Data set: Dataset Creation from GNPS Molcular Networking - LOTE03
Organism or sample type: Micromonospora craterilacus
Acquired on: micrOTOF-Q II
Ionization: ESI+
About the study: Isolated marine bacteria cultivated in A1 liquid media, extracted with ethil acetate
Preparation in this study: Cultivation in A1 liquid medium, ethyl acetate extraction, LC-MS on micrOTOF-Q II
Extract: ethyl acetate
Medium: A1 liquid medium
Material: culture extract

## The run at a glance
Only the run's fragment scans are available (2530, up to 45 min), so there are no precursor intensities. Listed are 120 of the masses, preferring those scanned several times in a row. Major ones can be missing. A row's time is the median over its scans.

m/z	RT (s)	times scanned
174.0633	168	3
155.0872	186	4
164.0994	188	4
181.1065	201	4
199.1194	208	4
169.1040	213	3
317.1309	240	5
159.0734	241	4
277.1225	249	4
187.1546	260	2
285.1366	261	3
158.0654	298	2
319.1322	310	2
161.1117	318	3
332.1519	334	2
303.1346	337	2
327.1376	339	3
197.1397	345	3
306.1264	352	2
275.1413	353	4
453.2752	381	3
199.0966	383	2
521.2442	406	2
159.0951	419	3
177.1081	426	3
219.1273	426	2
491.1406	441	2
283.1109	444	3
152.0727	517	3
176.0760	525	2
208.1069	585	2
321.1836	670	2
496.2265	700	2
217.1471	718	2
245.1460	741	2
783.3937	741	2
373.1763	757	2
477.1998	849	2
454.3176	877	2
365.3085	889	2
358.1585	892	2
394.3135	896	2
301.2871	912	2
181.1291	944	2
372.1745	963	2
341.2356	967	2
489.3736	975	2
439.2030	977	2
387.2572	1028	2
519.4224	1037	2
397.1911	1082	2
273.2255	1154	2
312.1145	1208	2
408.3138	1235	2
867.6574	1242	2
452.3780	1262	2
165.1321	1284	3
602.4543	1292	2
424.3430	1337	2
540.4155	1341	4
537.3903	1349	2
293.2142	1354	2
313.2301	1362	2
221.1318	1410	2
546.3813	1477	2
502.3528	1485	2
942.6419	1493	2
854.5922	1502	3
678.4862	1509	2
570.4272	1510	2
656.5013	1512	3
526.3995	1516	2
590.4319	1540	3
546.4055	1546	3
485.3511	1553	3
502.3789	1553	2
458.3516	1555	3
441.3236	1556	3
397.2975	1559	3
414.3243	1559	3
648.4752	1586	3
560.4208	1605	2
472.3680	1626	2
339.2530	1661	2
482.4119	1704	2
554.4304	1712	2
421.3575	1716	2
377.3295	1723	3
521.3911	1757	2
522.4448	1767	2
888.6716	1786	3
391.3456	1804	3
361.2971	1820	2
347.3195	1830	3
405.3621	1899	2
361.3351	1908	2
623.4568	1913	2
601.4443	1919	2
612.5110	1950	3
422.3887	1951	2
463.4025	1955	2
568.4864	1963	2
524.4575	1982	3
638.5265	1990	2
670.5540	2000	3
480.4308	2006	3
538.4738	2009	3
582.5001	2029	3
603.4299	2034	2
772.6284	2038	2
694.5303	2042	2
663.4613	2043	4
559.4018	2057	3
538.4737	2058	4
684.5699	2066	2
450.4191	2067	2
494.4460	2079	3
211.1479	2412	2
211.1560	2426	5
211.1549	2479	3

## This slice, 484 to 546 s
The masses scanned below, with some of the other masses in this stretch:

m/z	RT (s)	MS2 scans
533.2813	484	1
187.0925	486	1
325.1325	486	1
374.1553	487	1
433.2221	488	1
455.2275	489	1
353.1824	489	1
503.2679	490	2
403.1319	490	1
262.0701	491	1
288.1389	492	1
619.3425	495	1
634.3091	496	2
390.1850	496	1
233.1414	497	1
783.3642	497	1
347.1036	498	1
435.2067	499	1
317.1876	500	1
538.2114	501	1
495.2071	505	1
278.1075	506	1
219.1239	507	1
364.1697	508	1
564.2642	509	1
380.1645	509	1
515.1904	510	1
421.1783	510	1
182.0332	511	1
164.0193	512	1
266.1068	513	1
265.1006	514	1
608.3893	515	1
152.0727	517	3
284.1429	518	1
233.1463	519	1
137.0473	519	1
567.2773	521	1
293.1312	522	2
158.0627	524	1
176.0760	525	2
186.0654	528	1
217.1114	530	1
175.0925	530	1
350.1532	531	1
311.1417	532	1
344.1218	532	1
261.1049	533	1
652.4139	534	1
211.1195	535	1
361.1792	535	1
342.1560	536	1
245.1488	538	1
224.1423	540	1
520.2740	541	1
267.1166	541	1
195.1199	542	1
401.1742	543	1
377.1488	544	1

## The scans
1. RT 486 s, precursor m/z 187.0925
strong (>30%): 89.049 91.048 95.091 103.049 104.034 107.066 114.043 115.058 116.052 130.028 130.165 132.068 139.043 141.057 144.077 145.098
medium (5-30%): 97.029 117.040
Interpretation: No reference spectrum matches. No confident formula.

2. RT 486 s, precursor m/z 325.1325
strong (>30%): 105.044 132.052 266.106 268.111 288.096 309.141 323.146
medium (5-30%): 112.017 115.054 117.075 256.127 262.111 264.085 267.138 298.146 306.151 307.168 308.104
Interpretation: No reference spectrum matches. No confident formula. Neutral losses: NH3 to 308.104.

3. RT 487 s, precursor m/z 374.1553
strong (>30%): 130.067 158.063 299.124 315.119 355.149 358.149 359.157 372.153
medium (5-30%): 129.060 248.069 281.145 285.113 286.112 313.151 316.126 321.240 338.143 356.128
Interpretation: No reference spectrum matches. No confident formula. Neutral losses: C2H5NO2 to 299.124.

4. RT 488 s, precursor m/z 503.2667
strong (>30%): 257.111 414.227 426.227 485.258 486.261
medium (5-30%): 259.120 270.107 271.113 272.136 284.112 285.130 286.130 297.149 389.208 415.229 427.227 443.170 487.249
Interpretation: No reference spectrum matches. Tentative formulas, best first: C22H40N4O7P+, score 0.09. Neutral losses: H2O to 485.258.

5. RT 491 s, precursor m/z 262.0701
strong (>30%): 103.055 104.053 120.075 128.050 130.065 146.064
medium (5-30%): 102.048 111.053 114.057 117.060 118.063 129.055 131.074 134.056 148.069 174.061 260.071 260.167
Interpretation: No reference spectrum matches. No confident formula. Low-mass fragments fit 114.057 C5H8NO2+.

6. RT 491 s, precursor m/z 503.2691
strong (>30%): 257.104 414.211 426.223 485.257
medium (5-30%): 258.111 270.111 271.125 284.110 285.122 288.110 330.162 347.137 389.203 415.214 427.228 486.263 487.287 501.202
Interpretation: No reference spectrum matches. Tentative formulas, best first: C29H35N4O4+, score 0.09. Neutral losses: H2O to 485.257.

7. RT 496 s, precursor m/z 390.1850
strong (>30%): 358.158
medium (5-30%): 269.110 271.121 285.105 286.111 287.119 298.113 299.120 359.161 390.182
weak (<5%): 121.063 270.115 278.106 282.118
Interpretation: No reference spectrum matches. Tentative formulas, best first: C20H25FN3O4+, score 0.15. Neutral losses: CH4O to 358.158, C3H9NO2 to 299.120.

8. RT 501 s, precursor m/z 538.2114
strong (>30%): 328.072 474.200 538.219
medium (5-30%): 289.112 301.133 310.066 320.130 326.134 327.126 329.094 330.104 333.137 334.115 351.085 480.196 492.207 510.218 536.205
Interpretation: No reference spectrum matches. No confident formula. Neutral losses: CO to 510.218, CH2O2 to 492.207.

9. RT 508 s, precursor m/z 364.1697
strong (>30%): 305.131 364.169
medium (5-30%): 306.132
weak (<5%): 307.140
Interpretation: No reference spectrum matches. Tentative formulas, best first: C12H27N3NaO8+, score 0.21.

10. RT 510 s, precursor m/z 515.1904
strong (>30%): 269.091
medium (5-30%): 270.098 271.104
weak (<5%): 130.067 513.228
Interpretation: Composition C26H28N4NaO6+; not identified further.

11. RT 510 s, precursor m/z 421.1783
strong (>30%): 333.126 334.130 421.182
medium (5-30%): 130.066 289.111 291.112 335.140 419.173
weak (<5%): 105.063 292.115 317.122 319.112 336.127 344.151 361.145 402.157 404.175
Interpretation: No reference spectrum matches. Tentative formulas, best first: C24H25N2O5+, score 0.24.

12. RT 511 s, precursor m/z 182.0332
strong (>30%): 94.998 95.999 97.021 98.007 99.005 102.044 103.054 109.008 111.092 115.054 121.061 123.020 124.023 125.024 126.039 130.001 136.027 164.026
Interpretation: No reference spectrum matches. No confident formula. Neutral losses: CH2O2 to 136.027.

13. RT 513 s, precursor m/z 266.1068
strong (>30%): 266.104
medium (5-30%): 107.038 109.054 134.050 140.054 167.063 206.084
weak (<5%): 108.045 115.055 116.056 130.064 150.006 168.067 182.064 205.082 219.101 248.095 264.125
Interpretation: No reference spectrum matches. No confident formula. Neutral losses: H2O to 248.095, C2H4O2 to 206.084.

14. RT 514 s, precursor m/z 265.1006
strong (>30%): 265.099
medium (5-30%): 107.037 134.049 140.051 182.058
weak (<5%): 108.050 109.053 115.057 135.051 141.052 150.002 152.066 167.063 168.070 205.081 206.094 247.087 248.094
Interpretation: Best ion formula, uncertain: C16H13N2O2+. A better scan would help confirm this.
Chance of each structure for C16H12N2O2 [M+H]+: Perlolyrine, OCc1ccc(-c2nccc3c2[nH]c2ccccc23)o1, p=14%; OCc1ccc(-c2nccc3[nH]c4ccccc4c23)o1, p=4%; none of these, p=82%
Peak assignments: 140.051 C10H6N+; 206.094 C15H12N+ (loss of CHNO2); 247.087 C16H11N2O+ (loss of H2O); 265.099 C16H13N2O2+ (precursor)

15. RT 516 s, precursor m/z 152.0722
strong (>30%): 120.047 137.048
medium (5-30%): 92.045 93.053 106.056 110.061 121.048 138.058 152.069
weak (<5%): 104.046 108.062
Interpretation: Composition C8H10NO2+; not identified further. Much of the strong signal is not assigned to this ion.

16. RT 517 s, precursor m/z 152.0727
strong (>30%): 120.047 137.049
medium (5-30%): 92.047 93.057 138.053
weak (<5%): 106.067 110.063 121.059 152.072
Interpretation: Composition C8H10NO2+; not identified further. Much of the strong signal is not assigned to this ion.

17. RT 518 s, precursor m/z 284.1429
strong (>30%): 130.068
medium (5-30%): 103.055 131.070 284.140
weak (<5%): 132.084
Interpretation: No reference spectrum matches. Tentative formulas, best first: C13H22N3O2S+, score 0.60. If right, neutral C13H21N3O2S, [M+H]+. If C13H22N3O2S+: assigned product ions: 130.068 C6H12NS+, 103.055 C8H7+.

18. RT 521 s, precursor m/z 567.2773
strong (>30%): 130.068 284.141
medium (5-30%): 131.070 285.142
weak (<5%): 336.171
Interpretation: Composition C32H35N6O4+; not identified further. Likely class: Carboxylic acids and derivatives.

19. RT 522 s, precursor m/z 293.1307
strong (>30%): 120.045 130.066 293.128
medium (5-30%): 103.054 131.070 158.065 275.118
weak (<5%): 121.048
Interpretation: Ion C18H17N2O2+, likely [M+H]+ of C18H16N2O2; structure open.
Peak assignments: 103.054 C8H7+; 120.045 C7H6NO+; 130.066 C9H8N+; 275.118 C18H15N2O+ (loss of H2O); 293.128 C18H17N2O2+ (precursor)

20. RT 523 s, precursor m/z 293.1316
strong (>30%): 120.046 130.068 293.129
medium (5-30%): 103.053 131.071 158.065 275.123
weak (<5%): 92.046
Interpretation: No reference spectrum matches. Tentative formulas, best first: C15H21N2O2S+, score 0.18.

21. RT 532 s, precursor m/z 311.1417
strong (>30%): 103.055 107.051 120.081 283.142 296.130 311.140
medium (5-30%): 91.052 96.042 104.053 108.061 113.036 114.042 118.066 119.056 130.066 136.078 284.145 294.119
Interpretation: [M+H]+ of C18H18N2O3; a weak lead is cyclo(L-Tyr-Phe), O=C1NC(Cc2ccc(O)cc2)C(=O)NC1Cc1ccccc1 or something close to it. A better scan would help confirm this.
Peak assignments: 91.052 C2H7N2O2+; 103.055 C8H7+; 107.051 C7H7O+; 113.036 C4H5N2O2+; 118.066 C8H8N+; 120.081 C8H10N+; 130.066 C9H8N+; 283.142 C17H19N2O2+ (loss of CO); 311.140 C18H19N2O3+ (precursor)

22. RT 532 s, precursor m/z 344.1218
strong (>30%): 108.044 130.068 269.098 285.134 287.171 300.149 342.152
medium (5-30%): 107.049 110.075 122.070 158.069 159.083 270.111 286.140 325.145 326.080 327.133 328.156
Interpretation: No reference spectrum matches. No confident formula.

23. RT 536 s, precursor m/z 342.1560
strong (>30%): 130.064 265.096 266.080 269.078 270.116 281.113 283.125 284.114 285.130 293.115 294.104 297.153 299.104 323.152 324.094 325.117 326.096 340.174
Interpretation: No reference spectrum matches. No confident formula.

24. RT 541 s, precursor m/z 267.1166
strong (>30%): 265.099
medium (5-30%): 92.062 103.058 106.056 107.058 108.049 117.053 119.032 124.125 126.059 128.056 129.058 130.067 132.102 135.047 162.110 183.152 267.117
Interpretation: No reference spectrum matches. Tentative formulas, best first: C13H19N2O2S+, score 0.16.

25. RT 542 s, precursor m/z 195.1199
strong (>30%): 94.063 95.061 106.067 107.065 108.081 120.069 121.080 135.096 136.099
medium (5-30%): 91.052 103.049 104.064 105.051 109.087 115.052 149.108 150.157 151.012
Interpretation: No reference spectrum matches. No confident formula.

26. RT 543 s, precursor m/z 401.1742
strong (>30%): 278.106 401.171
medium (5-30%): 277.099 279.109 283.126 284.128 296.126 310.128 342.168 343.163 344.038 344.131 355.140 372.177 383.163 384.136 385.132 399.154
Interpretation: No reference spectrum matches. No confident formula. Neutral losses: H2O to 383.163.

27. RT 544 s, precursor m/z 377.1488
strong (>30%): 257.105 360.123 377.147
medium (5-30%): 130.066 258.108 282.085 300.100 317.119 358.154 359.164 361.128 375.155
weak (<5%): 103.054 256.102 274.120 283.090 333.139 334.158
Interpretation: Likely Riboflavin, Cc1cc2nc3c(=O)[nH]c(=O)nc-3n(CC(O)C(O)C(O)CO)c2cc1C (C17H20N4O6, [M+H]+). Likely class: Pteridines and derivatives.
Chance of each structure for C17H20N4O6 [M+H]+: Riboflavin, Cc1cc2nc3c(=O)[nH]c(=O)nc-3n(CC(O)C(O)C(O)CO)c2cc1C, p=73%; Cc1cc(CC(O)C(O)C(O)CO)c2nc3[nH]c(=O)[nH]c(=O)c3nc2c1C, p=5%; none of these, p=22%
Peak assignments: 103.054 C8H7+; 130.066 C9H8N+; 274.120 C14H16N3O3+; 300.100 C15H14N3O4+ (loss of C2H7NO2); 360.123 C17H18N3O6+ (loss of NH3); 377.147 C17H21N4O6+ (precursor)

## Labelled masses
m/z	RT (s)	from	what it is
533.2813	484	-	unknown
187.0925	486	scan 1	unknown
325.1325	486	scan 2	unknown
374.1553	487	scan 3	unknown
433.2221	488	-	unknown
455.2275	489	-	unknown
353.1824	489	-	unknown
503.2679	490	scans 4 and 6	unknown
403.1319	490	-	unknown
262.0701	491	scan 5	unknown
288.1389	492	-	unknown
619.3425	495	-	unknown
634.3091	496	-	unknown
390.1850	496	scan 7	unknown
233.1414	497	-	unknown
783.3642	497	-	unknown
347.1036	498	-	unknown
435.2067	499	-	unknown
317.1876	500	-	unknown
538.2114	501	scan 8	unknown
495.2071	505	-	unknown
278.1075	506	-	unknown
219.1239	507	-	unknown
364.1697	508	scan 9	unknown
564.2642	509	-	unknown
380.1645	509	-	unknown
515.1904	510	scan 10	C26H28N4NaO6+
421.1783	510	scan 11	unknown
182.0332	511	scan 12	unknown
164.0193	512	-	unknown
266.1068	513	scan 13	unknown
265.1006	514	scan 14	tentatively C16H13N2O2+
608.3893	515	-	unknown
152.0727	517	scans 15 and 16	probably C8H10NO2+ (the spectrum may be mixed)
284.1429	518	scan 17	unknown
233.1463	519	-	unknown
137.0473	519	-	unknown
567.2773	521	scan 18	C32H35N6O4+
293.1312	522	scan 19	probably C18H16N2O2 [M+H]+
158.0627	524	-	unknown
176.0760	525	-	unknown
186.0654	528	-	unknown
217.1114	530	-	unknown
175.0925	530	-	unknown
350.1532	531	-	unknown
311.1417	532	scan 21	tentatively cyclo(L-Tyr-Phe) or an isomer, C18H18N2O3 [M+H]+
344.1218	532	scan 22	unknown
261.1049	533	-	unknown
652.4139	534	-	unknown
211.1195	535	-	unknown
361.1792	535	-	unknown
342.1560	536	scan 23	unknown
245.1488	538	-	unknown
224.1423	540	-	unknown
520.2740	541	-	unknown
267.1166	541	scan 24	unknown
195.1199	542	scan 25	unknown
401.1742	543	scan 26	unknown
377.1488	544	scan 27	likely Riboflavin, C17H20N4O6 [M+H]+